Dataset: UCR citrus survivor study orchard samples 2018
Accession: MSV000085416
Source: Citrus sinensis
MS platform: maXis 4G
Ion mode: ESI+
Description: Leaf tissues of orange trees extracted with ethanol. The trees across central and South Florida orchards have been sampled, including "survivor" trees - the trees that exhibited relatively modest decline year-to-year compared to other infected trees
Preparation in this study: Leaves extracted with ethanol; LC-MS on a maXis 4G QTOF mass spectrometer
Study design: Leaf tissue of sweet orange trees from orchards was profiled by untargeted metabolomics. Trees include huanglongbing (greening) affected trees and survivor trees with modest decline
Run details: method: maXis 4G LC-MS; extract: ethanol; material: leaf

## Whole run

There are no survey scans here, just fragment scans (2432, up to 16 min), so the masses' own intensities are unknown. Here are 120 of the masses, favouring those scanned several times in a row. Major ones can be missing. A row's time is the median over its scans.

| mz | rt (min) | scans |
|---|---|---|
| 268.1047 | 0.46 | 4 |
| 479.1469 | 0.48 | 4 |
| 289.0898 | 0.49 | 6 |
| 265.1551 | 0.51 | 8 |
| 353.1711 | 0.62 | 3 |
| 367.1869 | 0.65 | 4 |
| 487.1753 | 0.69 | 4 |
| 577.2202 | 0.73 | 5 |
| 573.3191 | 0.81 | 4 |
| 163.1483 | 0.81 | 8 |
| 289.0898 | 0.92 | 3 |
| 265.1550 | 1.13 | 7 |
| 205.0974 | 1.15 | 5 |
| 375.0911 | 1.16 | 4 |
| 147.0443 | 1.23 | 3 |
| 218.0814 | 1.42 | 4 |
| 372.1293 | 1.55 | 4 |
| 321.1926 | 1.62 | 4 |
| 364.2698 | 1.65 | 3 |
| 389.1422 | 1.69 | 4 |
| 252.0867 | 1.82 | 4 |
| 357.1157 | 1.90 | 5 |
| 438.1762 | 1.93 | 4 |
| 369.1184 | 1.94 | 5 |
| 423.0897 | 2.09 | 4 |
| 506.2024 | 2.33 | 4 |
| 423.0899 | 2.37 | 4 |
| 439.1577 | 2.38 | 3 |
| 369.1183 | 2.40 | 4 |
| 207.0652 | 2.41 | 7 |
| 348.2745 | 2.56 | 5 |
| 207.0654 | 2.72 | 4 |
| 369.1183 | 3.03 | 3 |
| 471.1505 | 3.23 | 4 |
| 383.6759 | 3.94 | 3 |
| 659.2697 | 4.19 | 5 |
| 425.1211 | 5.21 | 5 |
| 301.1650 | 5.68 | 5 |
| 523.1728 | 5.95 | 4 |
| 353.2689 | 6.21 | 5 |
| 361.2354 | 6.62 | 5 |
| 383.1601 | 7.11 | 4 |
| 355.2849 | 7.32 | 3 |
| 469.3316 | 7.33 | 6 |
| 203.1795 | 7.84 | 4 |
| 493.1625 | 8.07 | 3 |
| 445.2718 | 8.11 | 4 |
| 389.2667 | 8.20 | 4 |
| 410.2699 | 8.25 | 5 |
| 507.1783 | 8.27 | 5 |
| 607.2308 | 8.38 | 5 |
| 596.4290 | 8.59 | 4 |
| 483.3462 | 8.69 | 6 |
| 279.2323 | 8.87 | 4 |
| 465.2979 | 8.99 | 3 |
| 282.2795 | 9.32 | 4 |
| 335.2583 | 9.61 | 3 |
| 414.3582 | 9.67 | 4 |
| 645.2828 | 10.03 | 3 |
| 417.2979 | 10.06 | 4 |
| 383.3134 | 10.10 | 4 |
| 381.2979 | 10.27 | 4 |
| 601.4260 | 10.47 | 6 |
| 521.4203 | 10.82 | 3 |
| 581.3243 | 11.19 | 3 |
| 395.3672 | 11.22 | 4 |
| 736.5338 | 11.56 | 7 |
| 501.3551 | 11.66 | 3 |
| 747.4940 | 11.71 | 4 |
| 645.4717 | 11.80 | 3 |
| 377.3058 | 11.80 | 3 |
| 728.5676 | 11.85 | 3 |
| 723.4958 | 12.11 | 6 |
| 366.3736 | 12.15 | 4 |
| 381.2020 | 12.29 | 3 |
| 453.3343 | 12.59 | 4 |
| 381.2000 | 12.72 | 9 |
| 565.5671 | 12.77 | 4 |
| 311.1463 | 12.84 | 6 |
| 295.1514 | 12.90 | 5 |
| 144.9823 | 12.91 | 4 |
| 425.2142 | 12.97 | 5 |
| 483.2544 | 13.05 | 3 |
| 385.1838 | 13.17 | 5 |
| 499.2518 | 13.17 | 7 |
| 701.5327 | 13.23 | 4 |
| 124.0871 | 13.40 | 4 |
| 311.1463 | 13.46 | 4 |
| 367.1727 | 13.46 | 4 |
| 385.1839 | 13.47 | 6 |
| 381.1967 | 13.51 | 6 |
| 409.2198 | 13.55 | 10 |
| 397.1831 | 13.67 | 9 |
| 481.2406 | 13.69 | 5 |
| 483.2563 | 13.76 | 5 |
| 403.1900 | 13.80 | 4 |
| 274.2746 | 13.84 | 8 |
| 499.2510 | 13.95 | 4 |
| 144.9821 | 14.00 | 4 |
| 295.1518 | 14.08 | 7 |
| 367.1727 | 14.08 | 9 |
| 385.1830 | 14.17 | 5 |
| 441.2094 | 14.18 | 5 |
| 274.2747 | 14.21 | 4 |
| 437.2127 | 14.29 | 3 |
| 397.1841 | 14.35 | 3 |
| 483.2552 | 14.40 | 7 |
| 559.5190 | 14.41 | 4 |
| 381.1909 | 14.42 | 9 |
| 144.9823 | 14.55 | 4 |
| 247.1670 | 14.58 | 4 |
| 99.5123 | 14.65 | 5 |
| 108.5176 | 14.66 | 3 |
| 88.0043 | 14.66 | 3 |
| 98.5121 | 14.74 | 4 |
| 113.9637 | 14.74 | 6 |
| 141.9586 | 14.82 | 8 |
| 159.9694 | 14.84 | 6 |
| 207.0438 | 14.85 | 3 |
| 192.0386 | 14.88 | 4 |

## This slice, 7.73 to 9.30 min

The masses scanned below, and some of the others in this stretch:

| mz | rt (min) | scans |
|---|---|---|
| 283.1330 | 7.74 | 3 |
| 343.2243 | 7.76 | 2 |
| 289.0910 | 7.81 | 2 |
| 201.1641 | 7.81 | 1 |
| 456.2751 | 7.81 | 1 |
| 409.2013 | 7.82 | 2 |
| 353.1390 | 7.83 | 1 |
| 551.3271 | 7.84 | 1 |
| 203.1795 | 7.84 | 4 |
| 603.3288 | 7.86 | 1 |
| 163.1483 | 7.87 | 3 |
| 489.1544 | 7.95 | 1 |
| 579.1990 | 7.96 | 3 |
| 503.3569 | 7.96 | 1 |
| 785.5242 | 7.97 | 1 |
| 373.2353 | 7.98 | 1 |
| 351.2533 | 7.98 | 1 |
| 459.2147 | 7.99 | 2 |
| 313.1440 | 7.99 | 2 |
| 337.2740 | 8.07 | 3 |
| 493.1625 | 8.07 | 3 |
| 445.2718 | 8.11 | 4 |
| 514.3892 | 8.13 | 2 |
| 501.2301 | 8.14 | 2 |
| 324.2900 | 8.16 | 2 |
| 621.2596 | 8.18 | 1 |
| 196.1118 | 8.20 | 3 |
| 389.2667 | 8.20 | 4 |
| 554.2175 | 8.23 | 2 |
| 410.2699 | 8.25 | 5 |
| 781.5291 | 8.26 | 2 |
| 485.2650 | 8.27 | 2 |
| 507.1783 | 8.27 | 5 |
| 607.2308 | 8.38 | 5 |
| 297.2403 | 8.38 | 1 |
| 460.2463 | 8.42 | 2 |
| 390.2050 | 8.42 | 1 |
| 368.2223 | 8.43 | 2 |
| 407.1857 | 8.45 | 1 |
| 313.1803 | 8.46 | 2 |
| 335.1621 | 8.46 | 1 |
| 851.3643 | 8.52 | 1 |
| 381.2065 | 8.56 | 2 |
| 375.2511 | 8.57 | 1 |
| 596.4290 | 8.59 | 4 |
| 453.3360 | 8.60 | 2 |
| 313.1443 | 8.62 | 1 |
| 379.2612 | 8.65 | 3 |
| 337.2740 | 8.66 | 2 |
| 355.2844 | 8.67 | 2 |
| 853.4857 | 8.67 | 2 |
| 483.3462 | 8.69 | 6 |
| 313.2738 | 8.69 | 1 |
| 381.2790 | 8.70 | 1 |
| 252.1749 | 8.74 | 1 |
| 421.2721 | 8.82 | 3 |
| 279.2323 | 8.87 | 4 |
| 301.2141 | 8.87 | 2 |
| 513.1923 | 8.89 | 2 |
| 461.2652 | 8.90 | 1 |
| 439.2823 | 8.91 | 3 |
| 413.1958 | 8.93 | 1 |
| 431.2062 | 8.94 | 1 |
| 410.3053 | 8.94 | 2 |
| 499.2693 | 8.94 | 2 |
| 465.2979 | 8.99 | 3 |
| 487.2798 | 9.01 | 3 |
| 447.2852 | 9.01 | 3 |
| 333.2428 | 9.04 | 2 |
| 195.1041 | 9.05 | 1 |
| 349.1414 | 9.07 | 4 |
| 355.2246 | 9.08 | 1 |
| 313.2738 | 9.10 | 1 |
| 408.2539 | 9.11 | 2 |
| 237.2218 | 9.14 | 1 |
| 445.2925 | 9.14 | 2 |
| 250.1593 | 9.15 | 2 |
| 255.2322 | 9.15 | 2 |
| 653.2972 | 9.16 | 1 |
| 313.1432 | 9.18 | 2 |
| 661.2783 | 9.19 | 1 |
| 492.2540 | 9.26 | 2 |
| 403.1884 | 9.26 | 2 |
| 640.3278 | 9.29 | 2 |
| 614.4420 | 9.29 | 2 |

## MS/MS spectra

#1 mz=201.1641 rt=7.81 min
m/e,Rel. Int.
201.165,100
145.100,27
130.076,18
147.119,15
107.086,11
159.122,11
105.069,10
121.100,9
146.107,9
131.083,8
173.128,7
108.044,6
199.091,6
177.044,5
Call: Ion formula C15H21+; adduct and structure open.

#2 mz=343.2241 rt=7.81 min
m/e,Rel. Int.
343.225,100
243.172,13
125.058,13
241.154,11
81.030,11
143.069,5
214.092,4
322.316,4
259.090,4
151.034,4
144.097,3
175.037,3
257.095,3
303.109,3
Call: Ion formula C20H32NaO3+; adduct and structure open. This scan alone may not settle the call.

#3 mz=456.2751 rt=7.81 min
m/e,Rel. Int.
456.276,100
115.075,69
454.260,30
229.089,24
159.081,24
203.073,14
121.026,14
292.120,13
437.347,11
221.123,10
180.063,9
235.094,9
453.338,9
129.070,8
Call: Best ion formula, uncertain: C27H38NO5+.

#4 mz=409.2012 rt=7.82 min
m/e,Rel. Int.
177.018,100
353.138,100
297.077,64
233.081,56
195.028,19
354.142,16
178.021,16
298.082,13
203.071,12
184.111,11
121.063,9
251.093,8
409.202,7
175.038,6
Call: Ion C25H29O5+, likely [M+H]+ of C25H28O5; structure open. This scan alone may not settle the call.
Peak formulas, by exact mass:
175.038 C10H7O3+
177.018 C9H5O4+
203.071 C12H11O3+
233.081 C13H13O4+ loss of C12H16O
353.138 C21H21O5+ loss of C4H8
409.202 C25H29O5+ precursor

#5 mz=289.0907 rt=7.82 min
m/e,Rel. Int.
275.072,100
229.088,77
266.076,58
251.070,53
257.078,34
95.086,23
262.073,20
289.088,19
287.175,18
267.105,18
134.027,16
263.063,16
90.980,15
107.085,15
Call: No confident formula. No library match.

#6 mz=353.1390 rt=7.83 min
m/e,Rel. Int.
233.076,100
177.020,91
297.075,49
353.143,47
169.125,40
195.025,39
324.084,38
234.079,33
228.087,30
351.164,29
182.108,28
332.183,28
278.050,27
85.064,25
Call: Ion formula C21H21O5+; adduct and structure open. This scan alone may not settle the call. Much of the strong signal is not assigned to this ion.

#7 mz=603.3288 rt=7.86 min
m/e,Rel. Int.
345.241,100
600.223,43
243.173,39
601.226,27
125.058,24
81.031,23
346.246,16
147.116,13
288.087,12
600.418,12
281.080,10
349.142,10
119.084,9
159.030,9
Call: By mass alone: 147.116 C11H15+. No confident formula. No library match.

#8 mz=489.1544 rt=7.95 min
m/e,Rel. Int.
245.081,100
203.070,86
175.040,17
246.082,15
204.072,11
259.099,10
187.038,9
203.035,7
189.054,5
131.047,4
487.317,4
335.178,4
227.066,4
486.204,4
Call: Best ion formula, uncertain: C28H25O8+. This scan alone may not settle the call.
Peak formulas, by exact mass:
175.040 C10H7O3+
187.038 C11H7O3+
189.054 C11H9O3+
203.070 C12H11O3+
245.081 C14H13O4+

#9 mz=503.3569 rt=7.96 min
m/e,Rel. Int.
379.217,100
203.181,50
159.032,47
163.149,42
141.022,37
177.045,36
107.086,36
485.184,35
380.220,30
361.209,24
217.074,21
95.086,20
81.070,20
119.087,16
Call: By mass alone: 163.149 C12H19+, 107.086 C8H11+, 95.086 C7H11+. No confident formula. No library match.

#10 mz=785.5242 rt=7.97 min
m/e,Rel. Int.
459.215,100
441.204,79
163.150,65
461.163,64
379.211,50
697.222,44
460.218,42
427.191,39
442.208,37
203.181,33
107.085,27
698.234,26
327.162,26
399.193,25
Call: By mass alone: 107.085 C8H11+. No confident formula. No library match.

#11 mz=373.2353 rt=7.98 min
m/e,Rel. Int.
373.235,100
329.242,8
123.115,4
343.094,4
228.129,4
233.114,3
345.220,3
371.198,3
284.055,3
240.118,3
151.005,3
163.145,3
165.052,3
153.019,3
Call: Best ion formula, uncertain: C21H34NaO4+.

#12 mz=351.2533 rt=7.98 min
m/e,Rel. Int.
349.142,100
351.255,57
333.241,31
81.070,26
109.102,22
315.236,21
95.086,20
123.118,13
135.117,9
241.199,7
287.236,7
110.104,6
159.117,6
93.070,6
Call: Losses from the precursor: H2O to 333.241. By mass alone: 159.117 C12H15+, 95.086 C7H11+, 93.070 C7H9+, 81.070 C6H9+. No confident formula. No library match.

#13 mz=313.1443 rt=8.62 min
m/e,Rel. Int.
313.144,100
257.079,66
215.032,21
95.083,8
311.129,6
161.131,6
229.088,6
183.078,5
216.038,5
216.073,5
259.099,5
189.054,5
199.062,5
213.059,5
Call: Ion formula C19H21O4+; adduct and structure open.

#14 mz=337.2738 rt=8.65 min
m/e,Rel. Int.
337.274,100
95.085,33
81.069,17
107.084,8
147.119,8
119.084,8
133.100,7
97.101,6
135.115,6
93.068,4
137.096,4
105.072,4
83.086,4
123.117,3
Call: Ion formula C21H37O3+; adduct and structure open.
Possible structures for C21H36O3 [M+H]+ (probability):
Pregnanetriol, CC(O)C1(O)CCC2C3CCC4CC(O)CCC4(C)C3CCC21C (0.35)
COCC12CCC(O)CC1CCC1C3CCC(OC)C3(C)CCC12 (0.07)
COC1(OC)CCC2(C)C(CCC3C2CCC2(C)CCCC32O)C1 (0.05)
COC1(OC)CCC2C3CCC4CC(O)CCC4(C)C3CCC21C (0.03)
none of these (0.50)
Peak formulas, by exact mass:
81.069 C6H9+
83.086 C6H11+
95.085 C7H11+
97.101 C7H13+
123.117 C9H15+
137.096 C9H13O+

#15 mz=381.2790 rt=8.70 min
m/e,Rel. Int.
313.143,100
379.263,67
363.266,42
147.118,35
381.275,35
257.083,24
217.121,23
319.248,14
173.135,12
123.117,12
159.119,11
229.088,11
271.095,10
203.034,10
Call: Best ion formula, uncertain: C26H37O2+. This scan alone may not settle the call.

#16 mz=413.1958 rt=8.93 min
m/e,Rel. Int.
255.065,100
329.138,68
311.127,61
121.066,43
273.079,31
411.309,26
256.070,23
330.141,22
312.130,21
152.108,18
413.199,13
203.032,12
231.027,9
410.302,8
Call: Ion formula C24H29O6+; adduct and structure open. This ion alone may not settle the call.
Peak formulas, by exact mass:
121.066 C8H9O+
255.065 C15H11O4+ loss of C9H18O2
311.127 C19H19O4+ loss of C5H10O2
329.138 C19H21O5+ loss of C5H8O
413.199 C24H29O6+ precursor

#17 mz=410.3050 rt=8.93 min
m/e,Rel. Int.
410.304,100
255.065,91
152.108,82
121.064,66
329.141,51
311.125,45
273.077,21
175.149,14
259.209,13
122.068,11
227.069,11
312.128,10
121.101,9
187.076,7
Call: Ion formula C27H40NO2+; adduct and structure open.

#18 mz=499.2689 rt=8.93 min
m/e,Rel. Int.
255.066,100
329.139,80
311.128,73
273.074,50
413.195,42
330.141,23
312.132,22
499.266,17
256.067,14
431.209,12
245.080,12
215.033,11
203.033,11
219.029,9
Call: Best ion formula, uncertain: C29H39O7+.
Peak formulas, by exact mass:
203.033 C11H7O4+
215.033 C12H7O4+
219.029 C11H7O5+
245.080 C14H13O4+
255.066 C15H11O4+
311.128 C19H19O4+ loss of C10H20O3
329.139 C19H21O5+ loss of C10H18O2
413.195 C24H29O6+ loss of C5H10O
499.266 C29H39O7+ precursor

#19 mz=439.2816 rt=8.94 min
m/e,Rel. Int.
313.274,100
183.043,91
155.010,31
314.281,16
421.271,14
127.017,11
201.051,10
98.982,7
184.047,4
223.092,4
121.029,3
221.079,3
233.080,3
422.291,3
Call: Tentatively CCCCCCCCCCCCCCCC(=O)OCC(O)COP(=O)(O)OCC or a related isomer (C21H43O7P, [M+H]+). Class: Glycerophospholipids. This scan alone may not settle the call.
Peak formulas, by exact mass:
155.010 C3H8O5P+
183.043 C5H12O5P+
313.274 C19H37O3+ loss of C2H7O4P
421.271 C21H42O6P+ loss of H2O

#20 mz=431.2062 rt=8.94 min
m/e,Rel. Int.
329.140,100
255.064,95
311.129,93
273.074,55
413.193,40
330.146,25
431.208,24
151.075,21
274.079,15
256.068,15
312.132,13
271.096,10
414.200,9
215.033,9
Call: Ion C24H31O7+, likely [M+H]+ of C24H30O7; structure open.

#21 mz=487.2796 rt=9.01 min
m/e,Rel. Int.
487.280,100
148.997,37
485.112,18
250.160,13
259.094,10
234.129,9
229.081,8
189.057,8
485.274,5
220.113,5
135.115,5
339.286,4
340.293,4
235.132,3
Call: Best ion formula, uncertain: C23H45NaO7P+.

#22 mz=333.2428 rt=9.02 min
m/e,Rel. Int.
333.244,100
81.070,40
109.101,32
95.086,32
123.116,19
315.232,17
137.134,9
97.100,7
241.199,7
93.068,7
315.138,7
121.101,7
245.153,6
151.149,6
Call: Ion formula C21H33O3+; adduct and structure open.
Peak formulas, by exact mass:
81.070 C6H9+
95.086 C7H11+
97.100 C7H13+
109.101 C8H13+
121.101 C9H13+
123.116 C9H15+
245.153 C16H21O2+ loss of C5H12O
315.232 C21H31O2+ loss of H2O
333.244 C21H33O3+ precursor

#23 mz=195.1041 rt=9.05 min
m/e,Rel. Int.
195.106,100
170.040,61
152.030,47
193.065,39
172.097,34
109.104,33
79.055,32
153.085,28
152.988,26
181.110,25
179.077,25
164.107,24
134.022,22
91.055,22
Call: Losses from the precursor: C3H2O3 to 109.104. No confident formula. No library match.

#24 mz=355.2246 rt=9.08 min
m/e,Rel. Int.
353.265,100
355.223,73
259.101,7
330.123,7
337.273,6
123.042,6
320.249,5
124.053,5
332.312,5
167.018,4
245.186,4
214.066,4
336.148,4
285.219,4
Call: Ion formula C21H32NaO3+; adduct and structure open. This ion alone may not settle the call. Much of the strong signal is not assigned to this ion.

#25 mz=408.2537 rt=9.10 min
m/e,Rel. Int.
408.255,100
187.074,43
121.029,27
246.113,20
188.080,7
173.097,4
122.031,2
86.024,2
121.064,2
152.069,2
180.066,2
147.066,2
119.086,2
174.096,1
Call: Best ion formula, uncertain: C26H34NO3+. This scan alone may not settle the call.
Peak formulas, by exact mass:
86.024 C3H4NO2+
121.029 C7H5O2+
121.064 C8H9O+
173.097 C12H13O+
180.066 C9H10NO3+
187.074 C12H11O2+
246.113 C14H16NO3+ loss of C12H18
408.255 C26H34NO3+ precursor

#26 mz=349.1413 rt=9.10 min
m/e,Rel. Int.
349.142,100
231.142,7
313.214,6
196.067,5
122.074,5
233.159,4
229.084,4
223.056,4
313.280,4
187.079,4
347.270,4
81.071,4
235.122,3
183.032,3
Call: Best ion formula, uncertain: C20H22NaO4+. This scan alone may not settle the call.

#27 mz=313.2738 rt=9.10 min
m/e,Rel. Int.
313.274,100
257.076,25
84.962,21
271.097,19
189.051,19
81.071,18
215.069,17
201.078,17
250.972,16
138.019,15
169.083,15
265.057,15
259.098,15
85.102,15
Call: Best ion formula, uncertain: C19H37O3+. Much of the strong signal is not assigned to this ion.

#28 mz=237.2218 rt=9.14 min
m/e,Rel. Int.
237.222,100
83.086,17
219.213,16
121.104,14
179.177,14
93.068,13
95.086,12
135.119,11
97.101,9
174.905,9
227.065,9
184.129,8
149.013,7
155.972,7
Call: Ion formula C16H29O+; adduct and structure open.

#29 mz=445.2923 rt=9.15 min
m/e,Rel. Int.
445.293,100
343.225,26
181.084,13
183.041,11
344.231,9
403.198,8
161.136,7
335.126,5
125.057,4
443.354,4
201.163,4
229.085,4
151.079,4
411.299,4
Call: Best ion formula, uncertain: C25H42NaO5+.
Peak formulas, by exact mass:
125.057 C5H10NaO2+
181.084 C8H14NaO3+
201.163 C15H21+
343.225 C20H32NaO3+ loss of C5H10O2
445.293 C25H42NaO5+ precursor

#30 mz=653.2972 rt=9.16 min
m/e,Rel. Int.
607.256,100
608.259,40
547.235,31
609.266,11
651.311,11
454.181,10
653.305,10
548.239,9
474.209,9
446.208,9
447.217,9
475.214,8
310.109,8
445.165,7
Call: Ion C37H41N4O7+, likely [M+H]+ of C37H40N4O7; structure open. Class: Tetrapyrroles and derivatives.
Peak formulas, by exact mass:
446.208 C26H28N3O4+
607.256 C35H35N4O6+ loss of C2H6O

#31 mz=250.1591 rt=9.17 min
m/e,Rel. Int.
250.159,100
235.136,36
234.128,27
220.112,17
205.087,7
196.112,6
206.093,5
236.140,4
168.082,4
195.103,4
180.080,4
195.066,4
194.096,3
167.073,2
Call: Ion C18H20N+, likely [M+H]+ of C18H19N; structure open.
Peak formulas, by exact mass:
194.096 C14H12N+ loss of C4H8
195.103 C14H13N+•
196.112 C14H14N+ loss of C4H6
220.112 C16H14N+ loss of C2H6
234.128 C17H16N+ loss of CH4
235.136 C17H17N+•
250.159 C18H20N+ precursor

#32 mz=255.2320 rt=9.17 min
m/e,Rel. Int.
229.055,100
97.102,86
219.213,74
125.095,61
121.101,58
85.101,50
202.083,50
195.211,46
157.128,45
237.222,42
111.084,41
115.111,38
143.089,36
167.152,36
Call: Best ion formula, uncertain: C16H31O2+. Much of the strong signal is not assigned to this ion.

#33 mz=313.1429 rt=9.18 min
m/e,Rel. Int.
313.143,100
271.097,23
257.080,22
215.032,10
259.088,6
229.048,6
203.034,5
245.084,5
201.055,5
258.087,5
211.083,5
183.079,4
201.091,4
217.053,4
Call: Best ion formula, uncertain: C19H21O4+.

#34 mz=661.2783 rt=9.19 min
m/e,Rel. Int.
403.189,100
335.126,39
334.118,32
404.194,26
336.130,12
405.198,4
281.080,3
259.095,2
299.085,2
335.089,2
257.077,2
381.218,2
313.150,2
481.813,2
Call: Ion C39H42NaO8+, likely [M+Na]+ of C39H42O8; structure open.
Peak formulas, by exact mass:
334.118 C19H19NaO4+•
335.126 C19H20NaO4+
403.189 C24H28NaO4+

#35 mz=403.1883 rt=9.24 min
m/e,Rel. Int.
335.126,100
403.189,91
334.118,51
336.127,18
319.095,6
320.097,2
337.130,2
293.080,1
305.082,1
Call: Ion C24H28NaO4+, likely [M+Na]+ of C24H28O4; structure open.
Possible structures for C24H28O4 [M+Na]+ (probability):
Ponfolin, C=CC(C)(C)Oc1c2c(c(C(C)(C)C=C)c3oc(=O)ccc13)OC(C)(C)C=C2 (0.26)
Clausarin, C=CC(C)(C)c1cc2c(O)c3c(c(C(C)(C)C=C)c2oc1=O)OC(C)(C)C=C3 (0.04)
none of these (0.70)
Peak formulas, by exact mass:
319.095 C18H16NaO4+ loss of C6H12
334.118 C19H19NaO4+•
335.126 C19H20NaO4+ loss of C5H8
403.189 C24H28NaO4+ precursor

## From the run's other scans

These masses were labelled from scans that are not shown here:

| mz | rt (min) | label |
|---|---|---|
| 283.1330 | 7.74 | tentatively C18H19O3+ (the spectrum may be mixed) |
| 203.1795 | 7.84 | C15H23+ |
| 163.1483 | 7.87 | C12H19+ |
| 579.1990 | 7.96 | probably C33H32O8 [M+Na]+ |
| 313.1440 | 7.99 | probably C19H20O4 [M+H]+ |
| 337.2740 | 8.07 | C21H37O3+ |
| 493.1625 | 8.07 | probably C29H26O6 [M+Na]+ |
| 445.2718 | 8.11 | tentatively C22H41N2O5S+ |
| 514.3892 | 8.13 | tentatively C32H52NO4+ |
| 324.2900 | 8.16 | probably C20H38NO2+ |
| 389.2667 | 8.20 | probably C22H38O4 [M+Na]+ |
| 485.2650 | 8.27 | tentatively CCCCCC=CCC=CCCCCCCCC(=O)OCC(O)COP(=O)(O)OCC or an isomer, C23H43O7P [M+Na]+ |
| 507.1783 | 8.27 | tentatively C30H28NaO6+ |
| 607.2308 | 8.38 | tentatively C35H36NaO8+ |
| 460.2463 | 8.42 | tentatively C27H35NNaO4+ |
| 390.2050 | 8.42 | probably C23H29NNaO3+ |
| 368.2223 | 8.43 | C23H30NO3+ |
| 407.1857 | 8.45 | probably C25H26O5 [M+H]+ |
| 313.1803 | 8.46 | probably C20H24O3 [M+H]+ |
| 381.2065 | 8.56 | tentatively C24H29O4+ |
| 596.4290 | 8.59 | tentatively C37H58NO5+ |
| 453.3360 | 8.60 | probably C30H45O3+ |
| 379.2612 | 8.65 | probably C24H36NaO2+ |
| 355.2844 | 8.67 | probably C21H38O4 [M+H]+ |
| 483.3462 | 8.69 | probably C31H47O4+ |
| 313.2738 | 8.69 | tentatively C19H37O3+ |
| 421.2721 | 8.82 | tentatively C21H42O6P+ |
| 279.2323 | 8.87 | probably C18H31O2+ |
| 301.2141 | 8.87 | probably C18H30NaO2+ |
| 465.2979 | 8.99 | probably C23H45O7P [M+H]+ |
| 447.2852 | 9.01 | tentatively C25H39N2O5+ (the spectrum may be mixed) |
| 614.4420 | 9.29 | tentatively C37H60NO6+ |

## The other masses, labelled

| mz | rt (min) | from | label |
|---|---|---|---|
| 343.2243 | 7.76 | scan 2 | probably C20H32NaO3+ |
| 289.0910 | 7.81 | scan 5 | unassigned |
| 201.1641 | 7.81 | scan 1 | probably C15H21+ |
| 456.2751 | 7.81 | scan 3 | tentatively C27H38NO5+ |
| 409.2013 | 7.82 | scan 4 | probably C25H28O5 [M+H]+ |
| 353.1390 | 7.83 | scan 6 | probably C21H21O5+ (the spectrum may be mixed) |
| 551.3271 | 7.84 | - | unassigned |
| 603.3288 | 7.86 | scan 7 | unassigned |
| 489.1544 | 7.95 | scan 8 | tentatively C28H25O8+ |
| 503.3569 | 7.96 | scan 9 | unassigned |
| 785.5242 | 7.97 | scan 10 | unassigned |
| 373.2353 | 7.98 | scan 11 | tentatively C21H34NaO4+ |
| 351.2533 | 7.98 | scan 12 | unassigned |
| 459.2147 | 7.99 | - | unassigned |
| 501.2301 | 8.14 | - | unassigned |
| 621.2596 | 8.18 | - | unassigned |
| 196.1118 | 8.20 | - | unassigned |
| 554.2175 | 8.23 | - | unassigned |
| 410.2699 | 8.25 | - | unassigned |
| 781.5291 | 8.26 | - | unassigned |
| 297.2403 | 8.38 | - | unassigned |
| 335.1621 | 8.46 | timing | probably [M+Na]+ of the molecule that gives 313.1803 (C20H24O3) |
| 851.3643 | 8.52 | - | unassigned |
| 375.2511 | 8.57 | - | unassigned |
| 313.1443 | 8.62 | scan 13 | probably C19H21O4+ |
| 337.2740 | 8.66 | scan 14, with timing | probably [M+H-H2O]+ of the molecule that gives 355.2844 (C21H38O4) |
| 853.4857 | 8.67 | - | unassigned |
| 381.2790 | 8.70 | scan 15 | tentatively C26H37O2+ |
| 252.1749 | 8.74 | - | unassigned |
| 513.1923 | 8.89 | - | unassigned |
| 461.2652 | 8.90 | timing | probably [M+Na]+ of the molecule that gives 439.2823 (tentatively CCCCCCCCCCCCCCCC(=O)OCC(O)COP(=O)(O)OCC or an isomer) |
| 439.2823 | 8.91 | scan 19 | tentatively CCCCCCCCCCCCCCCC(=O)OCC(O)COP(=O)(O)OCC or an isomer, C21H43O7P [M+H]+ |
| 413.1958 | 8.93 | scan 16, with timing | probably [M+H-H2O]+ of the molecule that gives 431.2062 (C24H30O7) |
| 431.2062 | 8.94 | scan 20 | probably C24H30O7 [M+H]+ |
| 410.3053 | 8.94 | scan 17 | probably C27H40NO2+ |
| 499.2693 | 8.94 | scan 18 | tentatively C29H39O7+ |
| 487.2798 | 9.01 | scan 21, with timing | probably [M+Na]+ of the molecule that gives 465.2979 (C23H45O7P) |
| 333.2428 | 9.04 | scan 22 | C21H33O3+ |
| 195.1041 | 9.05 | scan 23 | unassigned |
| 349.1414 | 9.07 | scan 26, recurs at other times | tentatively C20H22NaO4+ (perhaps background, or a peak's tail) |
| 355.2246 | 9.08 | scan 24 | probably C21H32NaO3+ (the spectrum may be mixed) |
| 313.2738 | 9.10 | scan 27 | tentatively C19H37O3+ (the spectrum may be mixed) |
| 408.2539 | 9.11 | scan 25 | tentatively C26H34NO3+ |
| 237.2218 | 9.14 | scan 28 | probably C16H29O+ |
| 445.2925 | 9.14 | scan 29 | tentatively C25H42NaO5+ |
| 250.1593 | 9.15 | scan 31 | probably C18H19N [M+H]+ |
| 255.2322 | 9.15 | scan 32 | tentatively C16H31O2+ (the spectrum may be mixed) |
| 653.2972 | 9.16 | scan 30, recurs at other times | probably C37H40N4O7 [M+H]+ (perhaps background, or a peak's tail) |
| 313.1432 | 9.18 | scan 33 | tentatively C19H21O4+ |
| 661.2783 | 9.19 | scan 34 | probably C39H42O8 [M+Na]+ |
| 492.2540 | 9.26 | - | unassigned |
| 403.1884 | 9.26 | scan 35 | probably C24H28O4 [M+Na]+ |
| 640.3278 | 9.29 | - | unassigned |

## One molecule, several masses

- At 8.46 min, 2 masses probably come from one molecule, C20H24O3: 313.1803 [M+H]+ and 335.1621 [M+Na]+.
- At 8.67 min, 2 masses probably come from one molecule, C21H38O4: 355.2844 [M+H]+ and 337.2740 [M+H-H2O]+.
- At 8.91 min, 2 masses probably come from one molecule, tentatively CCCCCCCCCCCCCCCC(=O)OCC(O)COP(=O)(O)OCC or an isomer (C21H43O7P): 439.2823 [M+H]+ and 461.2652 [M+Na]+.
- At 8.94 min, 2 masses probably come from one molecule, C24H30O7: 431.2062 [M+H]+ and 413.1958 [M+H-H2O]+.
- At 8.99 min, 2 masses probably come from one molecule, C23H45O7P: 465.2979 [M+H]+ and 487.2798 [M+Na]+.